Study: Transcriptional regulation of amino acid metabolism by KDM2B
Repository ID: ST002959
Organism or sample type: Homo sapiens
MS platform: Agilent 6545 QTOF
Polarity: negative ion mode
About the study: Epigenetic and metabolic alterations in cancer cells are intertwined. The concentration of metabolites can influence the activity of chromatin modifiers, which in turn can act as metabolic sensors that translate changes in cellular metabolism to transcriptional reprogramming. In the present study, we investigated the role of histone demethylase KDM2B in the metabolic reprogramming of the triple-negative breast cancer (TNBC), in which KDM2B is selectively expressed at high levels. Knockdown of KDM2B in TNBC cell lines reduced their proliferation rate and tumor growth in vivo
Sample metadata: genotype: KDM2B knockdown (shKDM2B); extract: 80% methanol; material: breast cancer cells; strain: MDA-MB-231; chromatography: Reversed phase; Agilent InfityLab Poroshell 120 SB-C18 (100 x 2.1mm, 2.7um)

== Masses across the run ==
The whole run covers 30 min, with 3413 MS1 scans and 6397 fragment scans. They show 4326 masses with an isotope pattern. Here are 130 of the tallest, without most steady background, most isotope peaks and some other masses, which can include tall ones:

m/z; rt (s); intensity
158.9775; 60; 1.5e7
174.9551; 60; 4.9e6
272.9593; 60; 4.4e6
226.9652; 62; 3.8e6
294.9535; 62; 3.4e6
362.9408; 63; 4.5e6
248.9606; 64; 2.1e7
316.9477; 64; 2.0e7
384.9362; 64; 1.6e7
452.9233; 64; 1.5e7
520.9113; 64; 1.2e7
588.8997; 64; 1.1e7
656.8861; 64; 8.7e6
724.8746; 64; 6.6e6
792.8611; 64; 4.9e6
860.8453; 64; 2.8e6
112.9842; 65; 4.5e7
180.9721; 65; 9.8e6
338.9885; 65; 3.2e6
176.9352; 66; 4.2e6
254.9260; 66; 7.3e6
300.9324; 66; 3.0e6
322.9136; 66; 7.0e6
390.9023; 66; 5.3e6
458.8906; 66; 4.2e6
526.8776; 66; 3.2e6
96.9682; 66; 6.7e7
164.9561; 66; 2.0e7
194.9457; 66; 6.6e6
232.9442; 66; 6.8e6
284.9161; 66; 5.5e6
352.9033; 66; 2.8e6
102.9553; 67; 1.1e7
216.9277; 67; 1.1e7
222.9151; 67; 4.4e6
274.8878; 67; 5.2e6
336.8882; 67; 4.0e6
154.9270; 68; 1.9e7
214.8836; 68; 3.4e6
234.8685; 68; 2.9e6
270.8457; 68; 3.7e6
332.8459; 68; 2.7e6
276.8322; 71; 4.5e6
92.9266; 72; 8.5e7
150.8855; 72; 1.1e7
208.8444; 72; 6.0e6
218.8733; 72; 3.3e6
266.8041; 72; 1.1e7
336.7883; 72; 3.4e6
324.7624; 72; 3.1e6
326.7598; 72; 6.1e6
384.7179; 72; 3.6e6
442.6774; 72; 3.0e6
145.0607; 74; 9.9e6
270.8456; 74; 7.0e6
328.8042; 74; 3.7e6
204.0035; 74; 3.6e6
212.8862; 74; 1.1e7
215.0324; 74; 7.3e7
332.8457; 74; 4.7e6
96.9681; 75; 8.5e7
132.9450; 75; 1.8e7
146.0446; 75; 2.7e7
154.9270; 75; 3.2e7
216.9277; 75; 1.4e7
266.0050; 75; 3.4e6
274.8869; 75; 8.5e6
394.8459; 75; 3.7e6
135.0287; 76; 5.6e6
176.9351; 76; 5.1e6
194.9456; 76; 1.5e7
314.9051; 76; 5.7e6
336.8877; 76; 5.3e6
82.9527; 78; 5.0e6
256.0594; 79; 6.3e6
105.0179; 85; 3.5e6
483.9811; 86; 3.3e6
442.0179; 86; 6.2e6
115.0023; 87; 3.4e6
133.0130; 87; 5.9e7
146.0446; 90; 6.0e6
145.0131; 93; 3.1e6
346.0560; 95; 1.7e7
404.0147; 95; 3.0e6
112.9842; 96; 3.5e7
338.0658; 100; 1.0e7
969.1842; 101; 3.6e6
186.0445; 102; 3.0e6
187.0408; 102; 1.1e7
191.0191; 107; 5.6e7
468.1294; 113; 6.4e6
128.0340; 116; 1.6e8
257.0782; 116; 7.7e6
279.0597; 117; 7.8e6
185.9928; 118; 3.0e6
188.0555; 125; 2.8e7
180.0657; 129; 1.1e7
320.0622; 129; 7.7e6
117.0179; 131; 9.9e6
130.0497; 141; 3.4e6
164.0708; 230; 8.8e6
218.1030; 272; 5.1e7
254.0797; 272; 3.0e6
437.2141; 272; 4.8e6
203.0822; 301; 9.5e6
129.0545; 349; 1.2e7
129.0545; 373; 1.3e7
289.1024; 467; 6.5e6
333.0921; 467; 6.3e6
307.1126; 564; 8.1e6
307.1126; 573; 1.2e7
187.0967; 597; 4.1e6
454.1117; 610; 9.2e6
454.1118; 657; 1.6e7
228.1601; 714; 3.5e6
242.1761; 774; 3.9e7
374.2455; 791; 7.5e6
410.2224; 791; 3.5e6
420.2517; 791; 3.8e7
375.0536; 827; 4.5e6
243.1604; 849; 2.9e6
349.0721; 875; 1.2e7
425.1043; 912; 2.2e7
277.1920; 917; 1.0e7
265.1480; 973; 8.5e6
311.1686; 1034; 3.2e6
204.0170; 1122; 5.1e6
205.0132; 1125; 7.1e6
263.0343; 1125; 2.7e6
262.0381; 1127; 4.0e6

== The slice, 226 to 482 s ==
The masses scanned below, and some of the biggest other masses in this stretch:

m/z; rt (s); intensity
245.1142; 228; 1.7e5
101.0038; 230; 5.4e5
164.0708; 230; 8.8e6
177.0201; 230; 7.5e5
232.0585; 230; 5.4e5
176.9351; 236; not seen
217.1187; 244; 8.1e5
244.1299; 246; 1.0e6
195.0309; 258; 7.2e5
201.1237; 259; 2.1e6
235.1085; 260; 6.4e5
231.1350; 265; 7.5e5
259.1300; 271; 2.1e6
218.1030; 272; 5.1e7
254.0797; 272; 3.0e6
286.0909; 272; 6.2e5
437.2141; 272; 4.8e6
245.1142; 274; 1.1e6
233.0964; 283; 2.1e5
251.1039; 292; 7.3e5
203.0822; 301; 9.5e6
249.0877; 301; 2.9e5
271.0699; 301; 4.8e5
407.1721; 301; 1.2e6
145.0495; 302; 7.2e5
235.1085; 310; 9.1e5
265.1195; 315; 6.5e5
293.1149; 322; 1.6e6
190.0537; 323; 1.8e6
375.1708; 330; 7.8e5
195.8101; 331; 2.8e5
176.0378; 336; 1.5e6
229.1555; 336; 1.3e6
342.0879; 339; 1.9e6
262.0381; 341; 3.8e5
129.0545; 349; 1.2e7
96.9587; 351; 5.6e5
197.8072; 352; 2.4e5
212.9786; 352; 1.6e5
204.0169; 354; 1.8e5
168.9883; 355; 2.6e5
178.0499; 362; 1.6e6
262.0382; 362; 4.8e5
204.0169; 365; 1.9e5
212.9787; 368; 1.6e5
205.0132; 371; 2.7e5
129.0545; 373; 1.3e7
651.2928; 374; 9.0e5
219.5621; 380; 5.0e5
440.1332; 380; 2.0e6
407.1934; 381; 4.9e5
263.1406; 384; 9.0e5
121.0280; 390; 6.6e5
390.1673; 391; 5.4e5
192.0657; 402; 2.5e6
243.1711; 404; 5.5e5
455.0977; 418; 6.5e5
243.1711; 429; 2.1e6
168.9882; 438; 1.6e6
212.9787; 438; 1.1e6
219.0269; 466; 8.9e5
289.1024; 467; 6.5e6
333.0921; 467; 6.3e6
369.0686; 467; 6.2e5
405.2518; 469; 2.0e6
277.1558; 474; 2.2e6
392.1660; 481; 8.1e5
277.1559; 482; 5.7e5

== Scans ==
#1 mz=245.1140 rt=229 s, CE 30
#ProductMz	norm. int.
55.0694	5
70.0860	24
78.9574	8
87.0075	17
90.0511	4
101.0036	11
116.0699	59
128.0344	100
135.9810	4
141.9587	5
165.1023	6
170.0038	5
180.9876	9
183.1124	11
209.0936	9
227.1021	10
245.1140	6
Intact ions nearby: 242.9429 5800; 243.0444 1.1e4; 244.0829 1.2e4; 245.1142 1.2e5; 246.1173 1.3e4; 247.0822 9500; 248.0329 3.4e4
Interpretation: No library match. Formula: undetermined. Mass differences fit C5H7NO3 to 116.0699.

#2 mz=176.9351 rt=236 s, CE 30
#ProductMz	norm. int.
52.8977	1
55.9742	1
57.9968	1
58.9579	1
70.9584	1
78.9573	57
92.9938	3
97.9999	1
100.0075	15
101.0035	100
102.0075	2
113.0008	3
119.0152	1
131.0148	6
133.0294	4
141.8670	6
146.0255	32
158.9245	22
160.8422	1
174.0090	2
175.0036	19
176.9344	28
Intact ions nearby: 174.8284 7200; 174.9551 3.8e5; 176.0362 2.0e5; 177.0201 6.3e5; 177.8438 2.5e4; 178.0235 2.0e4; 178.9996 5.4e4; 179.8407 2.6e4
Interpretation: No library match. Formula: undetermined. Mass differences fit H2O to 158.9245, H3PO4 to 78.9573.

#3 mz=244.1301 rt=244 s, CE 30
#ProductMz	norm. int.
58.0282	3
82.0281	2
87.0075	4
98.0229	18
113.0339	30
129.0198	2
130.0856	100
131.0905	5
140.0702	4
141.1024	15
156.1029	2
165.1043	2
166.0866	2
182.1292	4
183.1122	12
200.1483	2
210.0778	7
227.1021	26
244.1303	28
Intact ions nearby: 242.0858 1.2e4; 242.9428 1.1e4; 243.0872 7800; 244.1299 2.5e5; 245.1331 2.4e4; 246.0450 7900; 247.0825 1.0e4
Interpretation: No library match. Formula: undetermined. Mass differences fit NH3 to 227.1021.

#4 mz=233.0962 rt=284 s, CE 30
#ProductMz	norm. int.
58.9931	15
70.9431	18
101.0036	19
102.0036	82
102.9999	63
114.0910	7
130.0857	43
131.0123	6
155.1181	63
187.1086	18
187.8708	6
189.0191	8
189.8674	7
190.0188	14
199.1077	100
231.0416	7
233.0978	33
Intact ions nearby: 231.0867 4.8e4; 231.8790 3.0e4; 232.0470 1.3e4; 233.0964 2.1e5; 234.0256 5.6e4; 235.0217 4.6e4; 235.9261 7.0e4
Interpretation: Ion C9H17N2O3S-, likely [M-H]- of C9H18N2O3S; structure open.

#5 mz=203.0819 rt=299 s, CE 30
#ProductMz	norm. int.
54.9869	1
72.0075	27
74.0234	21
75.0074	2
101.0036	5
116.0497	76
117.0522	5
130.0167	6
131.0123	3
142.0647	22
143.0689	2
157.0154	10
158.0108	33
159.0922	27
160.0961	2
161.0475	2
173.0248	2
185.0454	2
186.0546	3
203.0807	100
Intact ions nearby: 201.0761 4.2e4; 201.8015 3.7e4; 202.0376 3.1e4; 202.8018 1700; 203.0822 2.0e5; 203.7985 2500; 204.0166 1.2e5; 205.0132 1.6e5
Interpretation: [M-H]- of C11H12N2O2, probably Tryptophan, NC(Cc1c[nH]c2ccccc12)C(=O)O. Estimated probability 0.89. Likely class: Indoles and derivatives.
Structure candidates for C11H12N2O2 [M-H]-, most likely first:
  Tryptophan, NC(Cc1c[nH]c2ccccc12)C(=O)O (0.89)
  none of these (0.11)
Fragment ions:
  203.0807 precursor
  159.0922 C10H11N2- loss of CO2
  142.0647 C10H8N- loss of CH3NO2
  116.0497 C8H6N- loss of C3H5NO2
  74.0234 C2H4NO2- glycinate

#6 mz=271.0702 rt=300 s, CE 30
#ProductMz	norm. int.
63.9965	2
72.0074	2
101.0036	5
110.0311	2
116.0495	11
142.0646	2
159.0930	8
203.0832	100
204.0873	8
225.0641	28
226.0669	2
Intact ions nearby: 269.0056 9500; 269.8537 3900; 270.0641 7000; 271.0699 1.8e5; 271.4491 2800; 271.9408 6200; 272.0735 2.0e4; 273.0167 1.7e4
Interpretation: Elutes with scan 5, and together they fit one molecule, C11H12N2O2, as [M-H]- there and [M-H+HCOONa]- here. So this ion is probably C12H12N2NaO4-.

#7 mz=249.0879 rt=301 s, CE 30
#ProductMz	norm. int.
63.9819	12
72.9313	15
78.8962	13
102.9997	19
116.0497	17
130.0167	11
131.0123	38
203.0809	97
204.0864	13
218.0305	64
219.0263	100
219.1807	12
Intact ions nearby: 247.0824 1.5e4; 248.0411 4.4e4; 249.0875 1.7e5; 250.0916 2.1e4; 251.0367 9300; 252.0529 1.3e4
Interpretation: Elutes with scan 5, and the two masses fit one molecule, C11H12N2O2, as [M-H]- there and [M+HCOO]- here. So this ion is probably C12H13N2O4-.

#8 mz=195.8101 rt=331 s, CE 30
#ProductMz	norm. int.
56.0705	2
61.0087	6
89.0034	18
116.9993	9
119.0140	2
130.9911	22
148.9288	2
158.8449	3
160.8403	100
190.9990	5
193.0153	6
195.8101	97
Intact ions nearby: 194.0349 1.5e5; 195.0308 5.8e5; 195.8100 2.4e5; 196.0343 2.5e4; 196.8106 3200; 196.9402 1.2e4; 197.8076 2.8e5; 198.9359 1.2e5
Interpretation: Reads as inorganic or metal-containing ion. Estimated probability 0.80. The spectrum may be mixed.

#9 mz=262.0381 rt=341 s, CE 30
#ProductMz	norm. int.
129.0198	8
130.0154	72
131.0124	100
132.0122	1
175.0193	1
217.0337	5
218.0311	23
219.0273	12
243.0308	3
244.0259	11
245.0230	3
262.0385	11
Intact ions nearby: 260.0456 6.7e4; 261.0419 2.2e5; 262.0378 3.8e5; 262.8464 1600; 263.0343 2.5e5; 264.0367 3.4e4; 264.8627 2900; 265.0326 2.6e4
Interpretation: Reads as metal adduct ion. Estimated probability 0.60.

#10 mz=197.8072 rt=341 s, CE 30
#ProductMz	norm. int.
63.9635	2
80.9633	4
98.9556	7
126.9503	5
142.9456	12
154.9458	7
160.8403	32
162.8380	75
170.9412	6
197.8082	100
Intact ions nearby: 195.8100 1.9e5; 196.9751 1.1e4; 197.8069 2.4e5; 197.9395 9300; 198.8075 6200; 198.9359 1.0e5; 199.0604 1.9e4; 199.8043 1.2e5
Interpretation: Reads as inorganic or metal-containing ion. Estimated probability 0.80.

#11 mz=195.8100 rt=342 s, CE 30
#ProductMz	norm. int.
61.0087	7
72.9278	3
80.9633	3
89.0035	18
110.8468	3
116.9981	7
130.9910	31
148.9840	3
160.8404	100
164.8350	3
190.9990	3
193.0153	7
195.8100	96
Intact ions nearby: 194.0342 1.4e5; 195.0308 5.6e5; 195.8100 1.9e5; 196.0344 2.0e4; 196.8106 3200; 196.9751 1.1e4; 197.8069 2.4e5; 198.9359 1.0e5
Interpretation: Reads as inorganic or metal-containing ion. Estimated probability 0.80. The spectrum may be mixed.

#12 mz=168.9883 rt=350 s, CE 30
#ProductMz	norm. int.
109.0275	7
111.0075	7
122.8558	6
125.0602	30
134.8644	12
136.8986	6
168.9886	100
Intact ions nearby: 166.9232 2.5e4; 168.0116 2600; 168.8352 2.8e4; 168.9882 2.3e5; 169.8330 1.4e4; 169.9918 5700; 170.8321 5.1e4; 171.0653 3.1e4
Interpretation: Reads as inorganic or metal-containing ion. A better scan would help confirm this. Estimated probability 0.78.

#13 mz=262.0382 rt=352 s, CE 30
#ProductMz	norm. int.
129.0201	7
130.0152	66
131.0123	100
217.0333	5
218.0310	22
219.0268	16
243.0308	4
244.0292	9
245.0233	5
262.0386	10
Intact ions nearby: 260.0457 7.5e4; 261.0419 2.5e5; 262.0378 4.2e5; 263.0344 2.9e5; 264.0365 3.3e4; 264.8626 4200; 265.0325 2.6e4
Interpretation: Reads as metal adduct ion. Estimated probability 0.60.

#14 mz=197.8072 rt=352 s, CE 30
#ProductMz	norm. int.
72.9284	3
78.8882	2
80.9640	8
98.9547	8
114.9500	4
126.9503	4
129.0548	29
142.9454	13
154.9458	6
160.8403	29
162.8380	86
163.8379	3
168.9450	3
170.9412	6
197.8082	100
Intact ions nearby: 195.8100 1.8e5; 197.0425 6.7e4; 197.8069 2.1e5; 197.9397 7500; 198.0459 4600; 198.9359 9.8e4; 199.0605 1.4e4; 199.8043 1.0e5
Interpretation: Reads as inorganic or metal-containing ion. Estimated probability 0.80.

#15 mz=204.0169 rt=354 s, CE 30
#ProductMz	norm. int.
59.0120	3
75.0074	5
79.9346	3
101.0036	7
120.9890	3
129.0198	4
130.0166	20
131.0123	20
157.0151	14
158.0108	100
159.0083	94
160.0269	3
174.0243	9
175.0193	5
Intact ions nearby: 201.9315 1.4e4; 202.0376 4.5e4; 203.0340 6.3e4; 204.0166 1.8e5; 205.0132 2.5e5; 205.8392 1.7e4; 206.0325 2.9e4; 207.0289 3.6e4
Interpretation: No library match. Formula: undetermined. Mass differences fit CH2O2 to 158.0108, C2H2O3 to 130.0166.

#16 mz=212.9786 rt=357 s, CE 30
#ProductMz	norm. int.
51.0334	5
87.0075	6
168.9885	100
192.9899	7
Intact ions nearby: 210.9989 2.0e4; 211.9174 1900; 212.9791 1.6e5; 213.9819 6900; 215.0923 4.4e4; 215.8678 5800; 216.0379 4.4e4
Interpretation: Likely PFBA, O=C(O)C(F)(F)C(F)(F)C(F)(F)F or a close isomer (C4HF7O2, [M-H]-). Estimated probability 0.81.
Structure candidates for C4HF7O2 [M-H]-, most likely first:
  PFBA, O=C(O)C(F)(F)C(F)(F)C(F)(F)F (0.48)
  none of these (0.52)
Fragment ions:
  168.9885 C3F7- loss of CO2

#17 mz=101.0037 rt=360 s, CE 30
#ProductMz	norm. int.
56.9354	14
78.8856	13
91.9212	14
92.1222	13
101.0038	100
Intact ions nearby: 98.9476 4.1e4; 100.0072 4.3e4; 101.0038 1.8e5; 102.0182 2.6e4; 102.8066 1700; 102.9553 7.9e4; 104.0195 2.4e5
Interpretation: Reads as inorganic or metal-containing ion. Estimated probability 0.65.

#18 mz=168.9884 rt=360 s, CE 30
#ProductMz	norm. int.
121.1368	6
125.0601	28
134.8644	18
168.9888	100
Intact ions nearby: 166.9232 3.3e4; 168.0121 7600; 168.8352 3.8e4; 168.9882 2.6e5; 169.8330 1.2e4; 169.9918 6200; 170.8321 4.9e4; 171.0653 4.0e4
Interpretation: Reads as inorganic or metal-containing ion. A better scan would help confirm this. Estimated probability 0.78.

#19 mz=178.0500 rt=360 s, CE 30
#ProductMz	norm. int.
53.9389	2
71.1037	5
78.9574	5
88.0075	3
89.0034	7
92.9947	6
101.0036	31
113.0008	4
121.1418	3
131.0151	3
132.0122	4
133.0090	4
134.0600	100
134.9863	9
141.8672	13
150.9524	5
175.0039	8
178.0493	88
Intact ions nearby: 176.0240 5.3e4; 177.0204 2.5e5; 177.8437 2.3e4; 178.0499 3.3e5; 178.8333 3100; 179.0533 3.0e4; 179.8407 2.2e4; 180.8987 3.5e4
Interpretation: Ion C9H8NO3-, likely [M-H]- of C9H9NO3; structure open. Estimated probability 0.79.
Structure candidates for C9H9NO3 [M-H]-, most likely first:
  4-Acetamidobenzoic acid, CC(=O)Nc1ccc(C(=O)O)cc1 (0.12)
  Hippuric acid, O=C(O)CNC(=O)c1ccccc1 (0.05)
  3-(3-amino-5-hydroxyphenyl)prop-2-enoic acid, Nc1cc(O)cc(C=CC(=O)O)c1 (0.04)
  none of these (0.79)
Fragment ions:
  178.0493 precursor
  134.0600 C8H8NO- loss of CO2

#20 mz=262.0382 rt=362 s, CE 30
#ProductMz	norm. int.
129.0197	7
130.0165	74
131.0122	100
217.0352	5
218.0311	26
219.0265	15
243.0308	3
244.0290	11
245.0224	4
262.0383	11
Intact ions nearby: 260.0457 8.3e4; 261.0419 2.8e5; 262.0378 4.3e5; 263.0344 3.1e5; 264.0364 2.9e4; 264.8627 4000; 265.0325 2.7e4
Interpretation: Reads as metal adduct ion. Estimated probability 0.60.

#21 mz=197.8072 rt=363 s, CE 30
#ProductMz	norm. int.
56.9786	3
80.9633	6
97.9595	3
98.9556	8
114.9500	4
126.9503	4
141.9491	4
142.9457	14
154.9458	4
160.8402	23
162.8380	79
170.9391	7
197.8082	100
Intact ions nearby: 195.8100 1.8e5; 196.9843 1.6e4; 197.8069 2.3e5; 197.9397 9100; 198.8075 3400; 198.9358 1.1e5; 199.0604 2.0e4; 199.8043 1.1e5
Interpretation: Reads as inorganic or metal-containing ion. Estimated probability 0.80.

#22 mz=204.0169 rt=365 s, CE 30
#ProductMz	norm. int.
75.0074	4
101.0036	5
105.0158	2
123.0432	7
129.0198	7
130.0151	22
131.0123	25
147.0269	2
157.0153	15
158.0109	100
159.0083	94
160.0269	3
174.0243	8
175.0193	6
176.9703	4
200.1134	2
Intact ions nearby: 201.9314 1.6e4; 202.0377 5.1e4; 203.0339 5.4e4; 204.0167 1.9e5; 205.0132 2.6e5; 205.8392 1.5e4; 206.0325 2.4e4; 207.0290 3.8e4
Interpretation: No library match. Formula: undetermined. Mass differences fit CH2O2 to 158.0109, C2H2O3 to 130.0151.

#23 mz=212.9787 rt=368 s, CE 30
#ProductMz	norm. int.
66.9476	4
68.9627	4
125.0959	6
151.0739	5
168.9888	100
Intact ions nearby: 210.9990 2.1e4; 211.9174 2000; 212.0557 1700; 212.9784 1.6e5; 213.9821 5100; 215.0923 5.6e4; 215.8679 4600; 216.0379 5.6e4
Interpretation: [M-H]- of C4HF7O2, probably PFBA, O=C(O)C(F)(F)C(F)(F)C(F)(F)F. A better scan would help confirm this. Estimated probability 0.89.
Structure candidates for C4HF7O2 [M-H]-, most likely first:
  PFBA, O=C(O)C(F)(F)C(F)(F)C(F)(F)F (0.89)
  none of these (0.11)
Fragment ions:
  168.9888 C3F7- loss of CO2

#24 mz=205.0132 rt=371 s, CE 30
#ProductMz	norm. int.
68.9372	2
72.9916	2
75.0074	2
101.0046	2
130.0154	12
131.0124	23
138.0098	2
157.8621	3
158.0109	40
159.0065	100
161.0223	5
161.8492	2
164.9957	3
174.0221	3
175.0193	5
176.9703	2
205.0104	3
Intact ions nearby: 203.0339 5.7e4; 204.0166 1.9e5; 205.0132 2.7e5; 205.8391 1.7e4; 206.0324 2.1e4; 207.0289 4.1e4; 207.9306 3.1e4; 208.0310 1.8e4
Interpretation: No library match. Formula candidates: C4H6N4O4P- 0.30. Mass differences fit CH2O2 to 159.0065, C2H2O3 to 131.0124.

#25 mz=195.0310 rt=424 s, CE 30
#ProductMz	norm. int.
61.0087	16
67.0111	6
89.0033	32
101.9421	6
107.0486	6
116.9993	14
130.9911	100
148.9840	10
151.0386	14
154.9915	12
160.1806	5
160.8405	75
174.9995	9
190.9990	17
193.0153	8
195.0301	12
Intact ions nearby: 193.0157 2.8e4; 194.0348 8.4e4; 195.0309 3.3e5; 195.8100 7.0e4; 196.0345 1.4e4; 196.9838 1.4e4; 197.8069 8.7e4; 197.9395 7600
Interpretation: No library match. Formula: undetermined.

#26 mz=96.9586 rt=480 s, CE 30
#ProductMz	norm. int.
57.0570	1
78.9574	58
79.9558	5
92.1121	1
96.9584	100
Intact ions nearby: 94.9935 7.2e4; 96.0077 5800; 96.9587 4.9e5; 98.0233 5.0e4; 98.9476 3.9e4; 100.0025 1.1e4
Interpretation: Reads as inorganic or metal-containing ion. Estimated probability 0.65.

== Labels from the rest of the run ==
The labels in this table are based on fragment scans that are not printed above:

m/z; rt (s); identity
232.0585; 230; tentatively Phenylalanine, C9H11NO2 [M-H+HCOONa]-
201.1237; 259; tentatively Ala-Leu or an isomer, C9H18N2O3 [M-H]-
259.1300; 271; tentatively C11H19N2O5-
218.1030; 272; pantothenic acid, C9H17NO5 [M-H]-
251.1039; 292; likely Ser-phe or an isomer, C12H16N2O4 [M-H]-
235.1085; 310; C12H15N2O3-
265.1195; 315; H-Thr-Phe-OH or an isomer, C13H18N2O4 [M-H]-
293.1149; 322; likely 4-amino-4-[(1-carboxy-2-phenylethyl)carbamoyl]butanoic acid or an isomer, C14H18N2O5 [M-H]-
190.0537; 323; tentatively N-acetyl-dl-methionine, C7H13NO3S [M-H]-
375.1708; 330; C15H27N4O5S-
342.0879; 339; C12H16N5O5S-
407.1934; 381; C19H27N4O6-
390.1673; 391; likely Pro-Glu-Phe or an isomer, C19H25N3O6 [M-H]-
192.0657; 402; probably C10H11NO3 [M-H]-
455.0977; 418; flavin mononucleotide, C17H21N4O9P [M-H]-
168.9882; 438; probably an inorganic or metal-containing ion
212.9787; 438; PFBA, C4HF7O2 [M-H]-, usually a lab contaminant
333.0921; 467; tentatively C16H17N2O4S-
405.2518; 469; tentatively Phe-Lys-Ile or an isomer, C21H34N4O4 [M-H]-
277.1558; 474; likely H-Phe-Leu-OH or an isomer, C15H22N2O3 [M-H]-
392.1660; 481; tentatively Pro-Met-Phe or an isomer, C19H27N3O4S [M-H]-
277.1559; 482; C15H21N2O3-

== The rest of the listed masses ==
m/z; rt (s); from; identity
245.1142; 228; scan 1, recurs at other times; unassigned (perhaps background, or a peak's tail)
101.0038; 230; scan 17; probably an inorganic or metal-containing ion
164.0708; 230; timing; probably [M-H]- of the molecule that gives 232.0585 (tentatively Phenylalanine)
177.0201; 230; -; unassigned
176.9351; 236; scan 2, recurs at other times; unassigned (perhaps background, or a peak's tail)
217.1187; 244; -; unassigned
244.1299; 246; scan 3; unassigned
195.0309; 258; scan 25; unassigned
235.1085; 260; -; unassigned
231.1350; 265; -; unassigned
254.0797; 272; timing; probably [M+Cl]- of the molecule that gives 218.1030 (pantothenic acid)
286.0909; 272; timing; probably [M-H+HCOONa]- of the molecule that gives 218.1030 (pantothenic acid)
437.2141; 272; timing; probably [2M-H]- of the molecule that gives 218.1030 (pantothenic acid)
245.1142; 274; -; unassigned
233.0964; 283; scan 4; probably C9H18N2O3S [M-H]-
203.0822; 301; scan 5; likely Tryptophan, C11H12N2O2 [M-H]-
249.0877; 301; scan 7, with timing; probably [M+HCOO]- of the molecule that gives 203.0822 (likely Tryptophan)
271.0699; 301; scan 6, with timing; probably [M-H+HCOONa]- of the molecule that gives 203.0822 (likely Tryptophan)
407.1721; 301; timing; probably [2M-H]- of the molecule that gives 203.0822 (likely Tryptophan)
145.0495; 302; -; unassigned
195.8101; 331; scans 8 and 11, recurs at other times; probably an inorganic or metal-containing ion (perhaps background, or a peak's tail)
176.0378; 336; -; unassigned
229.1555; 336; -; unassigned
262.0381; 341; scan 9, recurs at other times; probably a metal adduct ion (perhaps background, or a peak's tail)
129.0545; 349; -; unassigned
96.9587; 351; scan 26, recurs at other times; probably an inorganic or metal-containing ion (perhaps background, or a peak's tail)
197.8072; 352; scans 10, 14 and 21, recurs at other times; probably an inorganic or metal-containing ion (perhaps background, or a peak's tail)
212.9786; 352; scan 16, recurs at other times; likely PFBA or an isomer, C4HF7O2 [M-H]-, usually a lab contaminant (perhaps background, or a peak's tail)
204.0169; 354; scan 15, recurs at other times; unassigned (perhaps background, or a peak's tail)
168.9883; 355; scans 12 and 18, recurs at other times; probably an inorganic or metal-containing ion (perhaps background, or a peak's tail)
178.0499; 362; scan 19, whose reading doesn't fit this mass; unassigned
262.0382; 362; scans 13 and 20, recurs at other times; probably a metal adduct ion (perhaps background, or a peak's tail)
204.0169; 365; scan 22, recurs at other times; unassigned (perhaps background, or a peak's tail)
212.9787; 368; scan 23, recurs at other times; likely PFBA, C4HF7O2 [M-H]-, usually a lab contaminant (perhaps background, or a peak's tail)
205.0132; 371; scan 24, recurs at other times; unassigned (perhaps background, or a peak's tail)
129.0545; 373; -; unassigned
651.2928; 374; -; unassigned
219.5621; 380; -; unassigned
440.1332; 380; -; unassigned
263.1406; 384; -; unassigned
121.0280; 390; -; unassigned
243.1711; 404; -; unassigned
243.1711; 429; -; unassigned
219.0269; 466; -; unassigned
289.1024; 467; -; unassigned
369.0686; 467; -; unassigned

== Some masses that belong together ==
- At 230 s, 2 masses probably come from one molecule, tentatively Phenylalanine (C9H11NO2): 232.0585 [M-H+HCOONa]- and 164.0708 [M-H]-.
- At 272 s, 4 masses probably come from one molecule, pantothenic acid (C9H17NO5): 218.1030 [M-H]-, 254.0797 [M+Cl]-, 286.0909 [M-H+HCOONa]- and 437.2141 [2M-H]-.
- At 301 s, 4 masses probably come from one molecule, likely Tryptophan (C11H12N2O2): 203.0822 [M-H]-, 249.0877 [M+HCOO]-, 271.0699 [M-H+HCOONa]- and 407.1721 [2M-H]-.